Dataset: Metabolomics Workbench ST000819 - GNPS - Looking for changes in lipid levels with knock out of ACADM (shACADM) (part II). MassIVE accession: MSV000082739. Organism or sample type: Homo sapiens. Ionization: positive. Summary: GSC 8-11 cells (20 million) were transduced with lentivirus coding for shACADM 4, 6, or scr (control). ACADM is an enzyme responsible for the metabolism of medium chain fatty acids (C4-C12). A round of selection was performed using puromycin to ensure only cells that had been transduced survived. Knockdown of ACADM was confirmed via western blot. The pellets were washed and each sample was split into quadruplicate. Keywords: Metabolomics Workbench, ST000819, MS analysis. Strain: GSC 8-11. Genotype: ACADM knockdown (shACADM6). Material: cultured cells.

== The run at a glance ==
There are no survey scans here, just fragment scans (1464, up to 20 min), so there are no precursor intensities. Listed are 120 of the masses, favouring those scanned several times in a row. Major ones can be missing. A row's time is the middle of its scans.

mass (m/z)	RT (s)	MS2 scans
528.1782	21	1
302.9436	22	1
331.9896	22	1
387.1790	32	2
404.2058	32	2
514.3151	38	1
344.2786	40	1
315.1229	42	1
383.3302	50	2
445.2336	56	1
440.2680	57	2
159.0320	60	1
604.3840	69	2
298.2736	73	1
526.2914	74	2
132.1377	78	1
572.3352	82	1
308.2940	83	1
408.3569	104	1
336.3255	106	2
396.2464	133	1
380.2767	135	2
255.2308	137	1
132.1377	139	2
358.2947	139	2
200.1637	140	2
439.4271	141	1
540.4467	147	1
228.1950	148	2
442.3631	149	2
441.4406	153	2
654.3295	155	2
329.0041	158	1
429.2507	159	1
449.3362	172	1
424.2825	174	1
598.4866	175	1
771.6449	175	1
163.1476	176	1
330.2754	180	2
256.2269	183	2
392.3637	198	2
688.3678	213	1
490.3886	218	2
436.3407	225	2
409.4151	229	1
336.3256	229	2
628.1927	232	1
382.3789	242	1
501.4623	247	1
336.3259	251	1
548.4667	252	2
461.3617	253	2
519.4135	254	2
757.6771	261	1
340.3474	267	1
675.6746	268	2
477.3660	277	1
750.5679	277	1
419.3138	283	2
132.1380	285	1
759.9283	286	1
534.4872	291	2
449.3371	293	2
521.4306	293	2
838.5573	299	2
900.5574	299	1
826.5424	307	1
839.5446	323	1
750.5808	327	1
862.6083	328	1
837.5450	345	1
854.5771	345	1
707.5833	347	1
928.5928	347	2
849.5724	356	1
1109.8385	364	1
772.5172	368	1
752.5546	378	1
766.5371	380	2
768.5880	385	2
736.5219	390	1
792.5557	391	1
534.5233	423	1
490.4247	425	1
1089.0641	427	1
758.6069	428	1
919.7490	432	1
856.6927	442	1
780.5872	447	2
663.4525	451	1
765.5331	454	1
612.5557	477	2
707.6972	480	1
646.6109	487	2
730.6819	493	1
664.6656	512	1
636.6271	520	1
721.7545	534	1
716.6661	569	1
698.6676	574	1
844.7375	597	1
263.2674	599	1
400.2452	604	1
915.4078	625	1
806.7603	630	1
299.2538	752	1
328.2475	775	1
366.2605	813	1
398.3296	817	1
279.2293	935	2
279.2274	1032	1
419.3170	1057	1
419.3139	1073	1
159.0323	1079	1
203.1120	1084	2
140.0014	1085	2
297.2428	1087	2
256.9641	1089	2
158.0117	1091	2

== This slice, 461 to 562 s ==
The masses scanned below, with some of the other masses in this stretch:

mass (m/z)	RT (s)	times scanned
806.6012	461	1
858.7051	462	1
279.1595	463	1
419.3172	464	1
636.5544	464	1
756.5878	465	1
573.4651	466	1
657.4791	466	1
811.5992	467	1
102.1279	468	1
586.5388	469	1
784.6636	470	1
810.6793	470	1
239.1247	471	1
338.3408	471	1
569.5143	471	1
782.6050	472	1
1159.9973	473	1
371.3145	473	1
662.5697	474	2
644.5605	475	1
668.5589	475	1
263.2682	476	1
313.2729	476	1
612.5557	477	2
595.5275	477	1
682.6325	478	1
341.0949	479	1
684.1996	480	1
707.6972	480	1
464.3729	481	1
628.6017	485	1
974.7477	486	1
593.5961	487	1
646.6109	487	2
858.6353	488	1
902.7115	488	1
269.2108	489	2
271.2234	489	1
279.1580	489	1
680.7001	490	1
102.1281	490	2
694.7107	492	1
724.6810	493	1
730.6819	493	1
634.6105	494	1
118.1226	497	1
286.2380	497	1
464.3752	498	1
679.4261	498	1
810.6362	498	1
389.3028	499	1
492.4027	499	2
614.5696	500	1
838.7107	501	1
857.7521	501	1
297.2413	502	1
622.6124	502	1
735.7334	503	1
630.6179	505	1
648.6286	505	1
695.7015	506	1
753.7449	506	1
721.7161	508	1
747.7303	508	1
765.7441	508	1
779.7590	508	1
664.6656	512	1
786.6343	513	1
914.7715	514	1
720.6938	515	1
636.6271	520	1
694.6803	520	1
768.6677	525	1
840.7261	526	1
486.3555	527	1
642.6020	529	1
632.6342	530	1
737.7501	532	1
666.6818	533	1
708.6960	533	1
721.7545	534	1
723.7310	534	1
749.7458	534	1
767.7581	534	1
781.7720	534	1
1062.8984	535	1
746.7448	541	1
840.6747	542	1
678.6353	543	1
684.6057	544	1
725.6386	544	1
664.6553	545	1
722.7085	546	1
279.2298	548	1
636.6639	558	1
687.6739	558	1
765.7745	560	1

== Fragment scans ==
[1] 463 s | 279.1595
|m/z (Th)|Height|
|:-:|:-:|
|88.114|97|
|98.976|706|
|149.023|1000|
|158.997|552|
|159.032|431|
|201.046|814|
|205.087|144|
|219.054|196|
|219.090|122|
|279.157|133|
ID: Likely calcium adduct ion: CaC10H27N2O4+. (p = 0.73)

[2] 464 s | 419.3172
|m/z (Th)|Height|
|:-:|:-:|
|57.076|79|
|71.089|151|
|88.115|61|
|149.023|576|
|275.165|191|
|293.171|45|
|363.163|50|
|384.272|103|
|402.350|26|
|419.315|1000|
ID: Formula candidates: C26H43O4+ 0.13. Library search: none.

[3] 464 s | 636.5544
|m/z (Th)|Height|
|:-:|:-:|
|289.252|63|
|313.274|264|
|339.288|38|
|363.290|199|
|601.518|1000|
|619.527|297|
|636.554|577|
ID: diacylglycerol; DG 16:0_20:3; C39H70O5; [M+NH4]+. Double-bond positions are not determined.

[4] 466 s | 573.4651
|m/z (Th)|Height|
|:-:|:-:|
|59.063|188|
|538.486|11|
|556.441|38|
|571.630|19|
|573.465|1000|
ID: Best ion formula, uncertain: C35H66KO3+. Another ion of the same compound would help confirm this.

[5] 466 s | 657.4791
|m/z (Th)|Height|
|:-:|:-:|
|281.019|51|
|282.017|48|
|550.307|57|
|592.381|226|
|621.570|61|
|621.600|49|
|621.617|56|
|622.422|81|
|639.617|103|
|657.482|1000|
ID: Comes out with scan 3, and the two masses fit one molecule, C39H70O5, as [M+NH4]+ there and [M+K]+ here. That would make the ion C39H70KO5+.

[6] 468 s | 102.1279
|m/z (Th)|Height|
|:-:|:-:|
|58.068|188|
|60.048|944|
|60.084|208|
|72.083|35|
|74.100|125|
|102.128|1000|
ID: Best ion formula, uncertain: C6H16N+. Some main peaks are unassigned, so the spectrum may be mixed.

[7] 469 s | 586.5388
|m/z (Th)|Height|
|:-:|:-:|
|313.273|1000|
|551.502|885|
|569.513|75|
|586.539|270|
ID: [M+NH4]+ of DG 16:0_16:0, C35H68O5 (rule-based lipid annotation). Branching and the place of the chain on the backbone are not determined.

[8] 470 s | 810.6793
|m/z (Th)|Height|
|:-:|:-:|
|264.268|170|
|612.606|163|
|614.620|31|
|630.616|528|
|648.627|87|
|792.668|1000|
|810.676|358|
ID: Mass differences fit H2O to 792.668, C6H12O6 to 630.616. Fragments: 792.668 C48H90NO7+, 630.616 C42H80NO2+, 264.268 C18H34N+. A weak lead: HexCer 42:2;O2, C48H91NO8, [M+H]+. (p = 0.55)

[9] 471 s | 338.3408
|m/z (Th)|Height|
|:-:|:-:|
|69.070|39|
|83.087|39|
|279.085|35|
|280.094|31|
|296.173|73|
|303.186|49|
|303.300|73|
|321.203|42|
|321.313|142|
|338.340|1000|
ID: Composition C22H44NO+; not identified further.

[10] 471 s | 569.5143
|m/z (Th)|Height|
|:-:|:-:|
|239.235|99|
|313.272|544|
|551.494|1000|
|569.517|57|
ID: Elutes with scan 7, and the two masses fit one molecule, C35H68O5, as [M+NH4]+ there and [M+H]+ here. So this ion is probably C35H69O5+.

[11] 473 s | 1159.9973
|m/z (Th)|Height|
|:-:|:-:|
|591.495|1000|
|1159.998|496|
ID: Elutes with scan 7, and the two masses fit one molecule, C35H68O5, as [M+NH4]+ there and [2M+Na]+ here. The ion is then C70H136NaO10+.

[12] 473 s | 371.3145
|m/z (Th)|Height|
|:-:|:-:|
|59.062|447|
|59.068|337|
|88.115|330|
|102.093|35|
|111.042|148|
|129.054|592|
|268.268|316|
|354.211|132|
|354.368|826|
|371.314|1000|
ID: Best ion formula, uncertain: C22H43O4+. This spectrum alone may not be enough to confirm it.

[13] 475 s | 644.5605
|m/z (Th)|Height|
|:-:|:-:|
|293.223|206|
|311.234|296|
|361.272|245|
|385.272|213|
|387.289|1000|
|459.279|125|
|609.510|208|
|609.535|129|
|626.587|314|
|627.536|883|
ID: Mass differences fit NH3 to 627.536. Peaks explained: 627.536 C41H71O4+, 387.289 C25H39O3+, 361.272 C23H37O3+. Best ion formula, uncertain: C41H74NO4+.

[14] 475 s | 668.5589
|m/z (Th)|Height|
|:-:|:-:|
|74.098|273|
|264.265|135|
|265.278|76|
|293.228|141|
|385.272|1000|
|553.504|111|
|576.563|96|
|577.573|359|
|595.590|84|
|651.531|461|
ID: Mass differences fit NH3 to 651.531. Formula candidates: C43H74NO4+ 0.73. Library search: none.

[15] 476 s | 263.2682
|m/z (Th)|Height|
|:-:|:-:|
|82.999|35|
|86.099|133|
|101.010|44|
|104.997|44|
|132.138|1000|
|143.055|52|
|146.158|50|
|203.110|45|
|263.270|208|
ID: Best ion formula, uncertain: C14H35N2O2+. Another ion of the same compound would help confirm this. (p = 0.70)

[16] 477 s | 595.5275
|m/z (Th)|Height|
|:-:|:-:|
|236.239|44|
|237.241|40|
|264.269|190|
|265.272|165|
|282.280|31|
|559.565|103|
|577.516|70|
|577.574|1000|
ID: Best ion formula, uncertain: C37H71O5+. Some main peaks are unassigned, so the spectrum may be mixed.

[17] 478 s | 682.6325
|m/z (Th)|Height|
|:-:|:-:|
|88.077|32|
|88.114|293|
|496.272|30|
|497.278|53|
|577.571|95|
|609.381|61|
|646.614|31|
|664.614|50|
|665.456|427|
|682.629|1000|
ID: Composition C42H84NO5+; not identified further.

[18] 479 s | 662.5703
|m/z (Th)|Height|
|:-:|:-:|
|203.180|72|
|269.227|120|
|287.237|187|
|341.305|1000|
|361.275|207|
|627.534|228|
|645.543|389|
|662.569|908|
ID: Fragment formulas: 645.543 C41H73O5+, 627.534 C41H71O4+, 361.275 C23H37O3+, 341.305 C21H41O3+, 287.237 C20H31O+, 269.227 C20H29+. diacylglycerol; DG 18:0_20:4; C41H72O5; [M+NH4]+. Chain lengths come from the fragments; sn-positions and double-bond positions are open.

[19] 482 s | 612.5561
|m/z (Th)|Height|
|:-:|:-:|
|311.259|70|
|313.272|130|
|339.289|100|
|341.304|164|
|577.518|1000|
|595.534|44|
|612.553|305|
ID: Mass differences fit H2O + NH3 to 577.518. Assigned product ions: 577.518 C37H69O4+, 341.304 C21H41O3+, 313.272 C19H37O3+. C37H74NO5+; most likely C37H70O5 as [M+NH4]+. No structure assigned. (p = 0.89) Likely class: Glycerolipids.

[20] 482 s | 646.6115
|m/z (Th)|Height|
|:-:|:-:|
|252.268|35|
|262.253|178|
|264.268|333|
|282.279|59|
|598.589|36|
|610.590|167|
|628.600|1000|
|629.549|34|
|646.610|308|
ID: [M+H]+ of Cer 42:3;O2, C42H79NO3 (rule-based lipid annotation).

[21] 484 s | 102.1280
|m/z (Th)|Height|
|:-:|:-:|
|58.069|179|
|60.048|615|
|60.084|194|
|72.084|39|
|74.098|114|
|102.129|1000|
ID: Best ion formula, uncertain: C6H16N+.

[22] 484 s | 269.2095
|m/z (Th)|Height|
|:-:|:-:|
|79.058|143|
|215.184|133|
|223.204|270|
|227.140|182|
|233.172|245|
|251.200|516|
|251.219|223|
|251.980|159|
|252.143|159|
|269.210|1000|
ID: Mass differences fit H2O to 251.200, CH2O2 to 223.204. Best ion formula, uncertain: C16H29O3+.

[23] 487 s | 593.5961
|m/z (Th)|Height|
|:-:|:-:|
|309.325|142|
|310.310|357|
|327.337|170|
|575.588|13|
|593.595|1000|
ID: Assigned ions: 327.337 C20H43N2O+, 310.310 C20H40NO+. [M+H]+ of C38H76N2O2; probably CCCCCCCCCCCCCCCCCC(=O)NCCNC(=O)CCCCCCCCCCCCCCCCC or a near isomer. (p = 0.75) Likely class: Fatty Acyls.

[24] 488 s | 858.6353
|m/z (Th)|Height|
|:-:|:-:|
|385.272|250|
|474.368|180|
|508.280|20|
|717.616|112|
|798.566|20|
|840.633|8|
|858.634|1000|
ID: Mass differences fit C2H8NO4P to 717.616. Fragments: 508.280 C27H43NO6P+, 474.368 C26H53NO4P+. A weak lead: PE O-46:8, C51H88NO7P, [M+H]+. (p = 0.70)

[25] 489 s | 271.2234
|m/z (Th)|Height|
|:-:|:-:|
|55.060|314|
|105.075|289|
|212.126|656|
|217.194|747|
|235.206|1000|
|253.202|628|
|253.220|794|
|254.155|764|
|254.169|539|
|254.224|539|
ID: No formula scored well. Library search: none.

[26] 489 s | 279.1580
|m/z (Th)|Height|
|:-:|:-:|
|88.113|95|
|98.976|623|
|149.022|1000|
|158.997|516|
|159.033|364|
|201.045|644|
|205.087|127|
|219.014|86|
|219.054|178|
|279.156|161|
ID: Likely calcium adduct ion: CaC10H27N2O4+. (p = 0.73)

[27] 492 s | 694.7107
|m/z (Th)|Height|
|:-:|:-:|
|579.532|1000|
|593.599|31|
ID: Reads as inorganic or metal-containing ion. (p = 0.80)

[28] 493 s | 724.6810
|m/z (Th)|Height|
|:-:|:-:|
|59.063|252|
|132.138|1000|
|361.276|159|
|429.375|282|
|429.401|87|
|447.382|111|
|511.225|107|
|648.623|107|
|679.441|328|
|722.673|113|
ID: Best ion formula, uncertain: C45H90NO5+.

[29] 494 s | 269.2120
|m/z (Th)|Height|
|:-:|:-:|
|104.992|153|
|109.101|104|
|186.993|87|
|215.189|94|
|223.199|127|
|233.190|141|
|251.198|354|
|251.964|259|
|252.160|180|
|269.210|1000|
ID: Composition C16H29O3+; not identified further. This scan alone may not settle the call.

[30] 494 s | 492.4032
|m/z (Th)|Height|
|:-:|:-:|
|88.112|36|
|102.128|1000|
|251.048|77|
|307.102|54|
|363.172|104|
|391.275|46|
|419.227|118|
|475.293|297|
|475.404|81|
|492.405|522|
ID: Best ion formula, uncertain: C30H54NO4+. This spectrum alone may not be enough to confirm it. (p = 0.53)

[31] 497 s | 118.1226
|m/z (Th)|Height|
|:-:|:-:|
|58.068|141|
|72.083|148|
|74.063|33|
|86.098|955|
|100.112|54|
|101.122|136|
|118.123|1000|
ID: Best ion formula, uncertain: C6H16NO+. This spectrum alone may not be enough to confirm it. Some main peaks are unassigned, so the spectrum may be mixed.

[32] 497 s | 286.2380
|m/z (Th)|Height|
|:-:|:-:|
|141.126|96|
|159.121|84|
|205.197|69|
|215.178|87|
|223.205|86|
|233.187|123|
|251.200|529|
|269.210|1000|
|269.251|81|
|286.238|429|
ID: Best ion formula, uncertain: C16H32NO3+. Another ion of the same compound would help confirm this. (p = 0.50)

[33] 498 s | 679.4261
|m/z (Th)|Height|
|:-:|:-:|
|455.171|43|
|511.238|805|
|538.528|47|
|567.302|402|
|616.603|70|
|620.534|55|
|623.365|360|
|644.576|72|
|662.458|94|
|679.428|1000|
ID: Mass differences fit C4H8 to 623.365. Formula candidates: C34H63O13+ 0.22. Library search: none.

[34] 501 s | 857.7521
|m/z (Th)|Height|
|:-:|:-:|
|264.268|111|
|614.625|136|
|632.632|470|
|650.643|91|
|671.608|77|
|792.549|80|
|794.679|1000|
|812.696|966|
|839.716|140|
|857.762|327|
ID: Mass differences fit C2H7N to 812.696. Assigned product ions: 812.696 C48H94NO8+, 632.632 C42H82NO2+, 264.268 C18H34N+. Best ion formula, uncertain: C50H101N2O8+. (p = 0.61)

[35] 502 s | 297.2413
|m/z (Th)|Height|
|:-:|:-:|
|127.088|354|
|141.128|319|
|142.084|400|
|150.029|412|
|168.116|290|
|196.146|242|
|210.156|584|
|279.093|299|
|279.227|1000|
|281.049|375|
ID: Small ions: 141.128 C9H17O+. No formula scored well. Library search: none.

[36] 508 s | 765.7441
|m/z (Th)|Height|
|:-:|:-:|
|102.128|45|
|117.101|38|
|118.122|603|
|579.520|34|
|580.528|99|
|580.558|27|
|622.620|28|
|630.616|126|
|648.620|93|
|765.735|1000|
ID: Small ions: 118.122 C6H16NO+, 102.128 C6H16N+. No formula scored well. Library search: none.

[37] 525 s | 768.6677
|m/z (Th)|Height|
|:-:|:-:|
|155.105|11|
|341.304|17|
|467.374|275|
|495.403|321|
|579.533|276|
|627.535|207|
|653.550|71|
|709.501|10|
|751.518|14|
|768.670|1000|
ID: Best ion formula, uncertain: C46H90NO7+.

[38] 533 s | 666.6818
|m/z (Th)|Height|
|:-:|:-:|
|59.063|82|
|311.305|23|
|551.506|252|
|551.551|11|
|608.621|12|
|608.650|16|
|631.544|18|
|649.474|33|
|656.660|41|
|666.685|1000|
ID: Reads as inorganic or metal-containing ion. (p = 0.80)

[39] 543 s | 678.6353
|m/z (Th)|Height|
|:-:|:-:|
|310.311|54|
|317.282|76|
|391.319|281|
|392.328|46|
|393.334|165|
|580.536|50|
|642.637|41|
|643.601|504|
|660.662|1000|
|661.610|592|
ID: Mass differences fit NH3 to 661.610, H2O + NH3 to 643.601. No formula scored well. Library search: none.

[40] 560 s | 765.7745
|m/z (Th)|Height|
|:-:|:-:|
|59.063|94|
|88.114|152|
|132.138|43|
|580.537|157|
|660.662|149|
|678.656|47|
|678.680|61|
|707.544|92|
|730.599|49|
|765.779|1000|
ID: Small ions: 132.138 C7H18NO+. No formula scored well. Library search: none.

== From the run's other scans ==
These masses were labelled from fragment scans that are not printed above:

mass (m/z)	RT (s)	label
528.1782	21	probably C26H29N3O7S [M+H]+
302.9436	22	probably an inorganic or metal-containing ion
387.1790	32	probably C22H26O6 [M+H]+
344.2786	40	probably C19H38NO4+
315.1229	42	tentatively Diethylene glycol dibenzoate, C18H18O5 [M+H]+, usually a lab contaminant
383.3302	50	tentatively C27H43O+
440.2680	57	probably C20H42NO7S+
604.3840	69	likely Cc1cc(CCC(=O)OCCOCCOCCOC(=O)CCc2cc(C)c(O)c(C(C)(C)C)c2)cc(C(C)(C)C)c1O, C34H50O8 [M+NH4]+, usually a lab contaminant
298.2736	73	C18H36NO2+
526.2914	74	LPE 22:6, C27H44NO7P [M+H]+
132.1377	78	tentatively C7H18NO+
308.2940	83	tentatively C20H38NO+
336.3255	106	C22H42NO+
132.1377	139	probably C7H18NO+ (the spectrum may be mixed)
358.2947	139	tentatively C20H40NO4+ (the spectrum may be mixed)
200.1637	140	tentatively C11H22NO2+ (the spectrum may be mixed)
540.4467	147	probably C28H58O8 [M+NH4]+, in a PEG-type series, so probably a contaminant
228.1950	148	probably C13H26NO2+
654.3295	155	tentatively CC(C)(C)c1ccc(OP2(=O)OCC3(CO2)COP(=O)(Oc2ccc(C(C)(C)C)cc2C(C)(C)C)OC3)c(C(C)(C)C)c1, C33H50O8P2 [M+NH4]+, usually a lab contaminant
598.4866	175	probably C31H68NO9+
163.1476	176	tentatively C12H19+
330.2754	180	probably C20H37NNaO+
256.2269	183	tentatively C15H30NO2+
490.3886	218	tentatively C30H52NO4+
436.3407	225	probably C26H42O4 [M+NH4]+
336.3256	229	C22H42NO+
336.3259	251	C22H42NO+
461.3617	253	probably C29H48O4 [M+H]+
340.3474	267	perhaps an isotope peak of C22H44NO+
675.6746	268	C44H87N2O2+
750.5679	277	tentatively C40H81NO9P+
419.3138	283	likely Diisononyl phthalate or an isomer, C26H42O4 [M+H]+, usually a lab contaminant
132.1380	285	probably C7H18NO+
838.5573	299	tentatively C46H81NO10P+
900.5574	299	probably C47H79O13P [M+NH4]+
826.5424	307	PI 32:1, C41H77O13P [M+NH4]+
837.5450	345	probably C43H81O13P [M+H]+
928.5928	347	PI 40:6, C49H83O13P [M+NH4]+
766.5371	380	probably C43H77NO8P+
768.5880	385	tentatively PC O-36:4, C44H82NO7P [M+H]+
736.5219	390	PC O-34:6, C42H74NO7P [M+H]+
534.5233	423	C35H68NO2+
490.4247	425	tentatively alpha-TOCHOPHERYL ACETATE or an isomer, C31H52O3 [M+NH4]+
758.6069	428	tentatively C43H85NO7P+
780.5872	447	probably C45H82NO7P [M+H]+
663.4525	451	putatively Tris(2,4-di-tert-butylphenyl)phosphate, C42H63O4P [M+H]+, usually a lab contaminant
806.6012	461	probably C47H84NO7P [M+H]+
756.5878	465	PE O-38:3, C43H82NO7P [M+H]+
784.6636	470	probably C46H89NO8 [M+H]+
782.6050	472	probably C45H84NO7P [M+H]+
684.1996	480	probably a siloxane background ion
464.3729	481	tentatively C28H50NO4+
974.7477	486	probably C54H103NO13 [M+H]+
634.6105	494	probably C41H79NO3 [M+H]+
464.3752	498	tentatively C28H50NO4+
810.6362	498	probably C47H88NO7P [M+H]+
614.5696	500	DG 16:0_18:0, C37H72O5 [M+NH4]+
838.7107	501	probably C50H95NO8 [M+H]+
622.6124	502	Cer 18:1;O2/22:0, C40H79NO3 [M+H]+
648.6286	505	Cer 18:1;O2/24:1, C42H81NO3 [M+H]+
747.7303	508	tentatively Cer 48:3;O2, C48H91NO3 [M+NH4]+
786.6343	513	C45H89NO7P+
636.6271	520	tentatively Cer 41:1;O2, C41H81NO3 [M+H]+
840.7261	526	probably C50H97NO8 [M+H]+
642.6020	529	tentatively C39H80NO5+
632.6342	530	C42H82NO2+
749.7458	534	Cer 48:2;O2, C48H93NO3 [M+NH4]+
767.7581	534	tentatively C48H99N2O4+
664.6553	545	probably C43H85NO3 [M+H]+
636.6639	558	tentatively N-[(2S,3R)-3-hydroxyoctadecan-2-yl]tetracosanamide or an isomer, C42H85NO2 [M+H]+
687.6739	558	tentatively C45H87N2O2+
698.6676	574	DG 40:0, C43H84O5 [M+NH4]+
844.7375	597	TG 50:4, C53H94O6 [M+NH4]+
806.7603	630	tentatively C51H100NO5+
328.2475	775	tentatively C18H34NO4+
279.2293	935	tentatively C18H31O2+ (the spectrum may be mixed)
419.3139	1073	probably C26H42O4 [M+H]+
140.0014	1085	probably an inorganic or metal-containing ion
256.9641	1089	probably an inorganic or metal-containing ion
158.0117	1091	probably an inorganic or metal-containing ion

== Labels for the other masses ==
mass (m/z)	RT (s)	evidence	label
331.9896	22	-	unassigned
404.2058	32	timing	probably [M+NH4]+ of the molecule that gives 387.1790 (C22H26O6)
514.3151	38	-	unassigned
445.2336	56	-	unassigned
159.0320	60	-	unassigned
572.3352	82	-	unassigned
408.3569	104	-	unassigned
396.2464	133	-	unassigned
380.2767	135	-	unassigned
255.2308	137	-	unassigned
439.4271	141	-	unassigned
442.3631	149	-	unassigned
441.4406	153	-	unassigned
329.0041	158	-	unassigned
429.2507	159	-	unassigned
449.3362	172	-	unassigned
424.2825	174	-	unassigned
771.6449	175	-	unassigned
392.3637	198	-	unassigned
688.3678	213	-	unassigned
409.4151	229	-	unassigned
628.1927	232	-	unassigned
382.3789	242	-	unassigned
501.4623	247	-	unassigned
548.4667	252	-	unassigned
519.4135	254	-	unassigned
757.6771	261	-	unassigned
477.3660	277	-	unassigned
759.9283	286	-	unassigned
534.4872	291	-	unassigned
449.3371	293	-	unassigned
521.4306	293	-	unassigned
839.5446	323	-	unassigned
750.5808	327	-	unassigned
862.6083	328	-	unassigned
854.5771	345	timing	probably [M+NH4]+ of the molecule that gives 837.5450 (C43H81O13P)
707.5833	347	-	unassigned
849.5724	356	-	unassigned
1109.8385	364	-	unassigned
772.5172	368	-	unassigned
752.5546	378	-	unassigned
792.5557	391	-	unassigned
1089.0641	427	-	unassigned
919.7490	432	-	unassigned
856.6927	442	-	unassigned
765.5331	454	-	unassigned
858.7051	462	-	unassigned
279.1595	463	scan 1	probably a calcium adduct ion
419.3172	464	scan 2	unassigned
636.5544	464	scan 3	DG 16:0_20:3, C39H70O5 [M+NH4]+
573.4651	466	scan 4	tentatively C35H66KO3+
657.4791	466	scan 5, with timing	probably [M+K]+ of the molecule that gives 636.5544 (DG 16:0_20:3)
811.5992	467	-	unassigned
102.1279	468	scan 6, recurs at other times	tentatively C6H16N+ (the spectrum may be mixed) (perhaps background, or a peak's tail)
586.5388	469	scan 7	DG 16:0_16:0, C35H68O5 [M+NH4]+
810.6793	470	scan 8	tentatively HexCer 42:2;O2, C48H91NO8 [M+H]+
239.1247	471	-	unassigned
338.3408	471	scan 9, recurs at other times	probably C22H44NO+ (perhaps background, or a peak's tail)
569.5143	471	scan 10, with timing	probably [M+H]+ of the molecule that gives 586.5388 (DG 16:0_16:0)
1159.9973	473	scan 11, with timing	probably [2M+Na]+ of the molecule that gives 586.5388 (DG 16:0_16:0)
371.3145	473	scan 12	tentatively C22H43O4+
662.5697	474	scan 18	DG 18:0_20:4, C41H72O5 [M+NH4]+
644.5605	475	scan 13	tentatively C41H74NO4+
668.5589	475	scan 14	unassigned
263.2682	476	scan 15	tentatively C14H35N2O2+
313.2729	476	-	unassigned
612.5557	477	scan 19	probably C37H70O5 [M+NH4]+
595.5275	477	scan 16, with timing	probably [M+H]+ of the molecule that gives 612.5557 (C37H70O5)
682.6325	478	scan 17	probably C42H84NO5+
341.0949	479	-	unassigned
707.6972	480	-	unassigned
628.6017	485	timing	probably [M+H-H2O]+ of the molecule that gives 646.6109 (Cer 42:3;O2)
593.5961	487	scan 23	likely CCCCCCCCCCCCCCCCCC(=O)NCCNC(=O)CCCCCCCCCCCCCCCCC or an isomer, C38H76N2O2 [M+H]+, usually a lab contaminant
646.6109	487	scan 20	Cer 42:3;O2, C42H79NO3 [M+H]+
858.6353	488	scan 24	tentatively PE O-46:8, C51H88NO7P [M+H]+
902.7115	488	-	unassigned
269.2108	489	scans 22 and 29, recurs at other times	tentatively C16H29O3+ (perhaps background, or a peak's tail)
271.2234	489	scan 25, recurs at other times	unassigned (perhaps background, or a peak's tail)
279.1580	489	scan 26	probably a calcium adduct ion
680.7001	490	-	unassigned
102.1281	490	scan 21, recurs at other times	tentatively C6H16N+ (perhaps background, or a peak's tail)
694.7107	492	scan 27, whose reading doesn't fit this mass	unassigned
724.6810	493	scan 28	tentatively C45H90NO5+
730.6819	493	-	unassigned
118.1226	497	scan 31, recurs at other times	tentatively C6H16NO+ (the spectrum may be mixed) (perhaps background, or a peak's tail)
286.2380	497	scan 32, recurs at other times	tentatively C16H32NO3+ (perhaps background, or a peak's tail)
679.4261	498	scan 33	unassigned
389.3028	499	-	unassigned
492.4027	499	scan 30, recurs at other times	tentatively C30H54NO4+ (perhaps background, or a peak's tail)
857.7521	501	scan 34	tentatively C50H101N2O8+
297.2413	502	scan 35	unassigned
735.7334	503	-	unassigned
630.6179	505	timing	probably [M+H-H2O]+ of the molecule that gives 648.6286 (Cer 18:1;O2/24:1)
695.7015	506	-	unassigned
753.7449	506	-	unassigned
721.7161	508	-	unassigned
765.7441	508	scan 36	unassigned
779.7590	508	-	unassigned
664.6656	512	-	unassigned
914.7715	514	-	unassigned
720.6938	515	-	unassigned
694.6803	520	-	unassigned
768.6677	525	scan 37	tentatively C46H90NO7+
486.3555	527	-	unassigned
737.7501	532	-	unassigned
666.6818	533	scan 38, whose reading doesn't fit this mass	unassigned
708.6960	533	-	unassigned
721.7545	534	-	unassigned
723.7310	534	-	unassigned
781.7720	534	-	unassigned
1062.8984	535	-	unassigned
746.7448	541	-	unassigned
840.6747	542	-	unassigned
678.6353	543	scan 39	unassigned
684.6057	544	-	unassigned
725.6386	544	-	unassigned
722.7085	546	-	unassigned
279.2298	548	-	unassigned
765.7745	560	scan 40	unassigned
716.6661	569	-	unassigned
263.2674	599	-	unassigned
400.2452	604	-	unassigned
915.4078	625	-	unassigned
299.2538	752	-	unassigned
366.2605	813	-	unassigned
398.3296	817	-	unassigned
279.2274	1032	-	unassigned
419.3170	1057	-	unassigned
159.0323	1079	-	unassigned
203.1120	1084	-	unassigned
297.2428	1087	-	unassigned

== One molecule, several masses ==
- At 32 s, 2 masses probably come from one molecule, C22H26O6: 387.1790 [M+H]+ and 404.2058 [M+NH4]+.
- At 345 s, 2 masses probably come from one molecule, C43H81O13P: 837.5450 [M+H]+ and 854.5771 [M+NH4]+.
- At 464 s, 2 masses probably come from one molecule, DG 16:0_20:3 (C39H70O5): 636.5544 [M+NH4]+ and 657.4791 [M+K]+.
- At 469 s, 3 masses probably come from one molecule, DG 16:0_16:0 (C35H68O5): 586.5388 [M+NH4]+, 569.5143 [M+H]+ and 1159.9973 [2M+Na]+.
- At 477 s, 2 masses probably come from one molecule, C37H70O5: 612.5557 [M+NH4]+ and 595.5275 [M+H]+.
- At 487 s, 2 masses probably come from one molecule, Cer 42:3;O2 (C42H79NO3): 646.6109 [M+H]+ and 628.6017 [M+H-H2O]+.
- At 505 s, 2 masses probably come from one molecule, Cer 18:1;O2/24:1 (C42H81NO3): 648.6286 [M+H]+ and 630.6179 [M+H-H2O]+.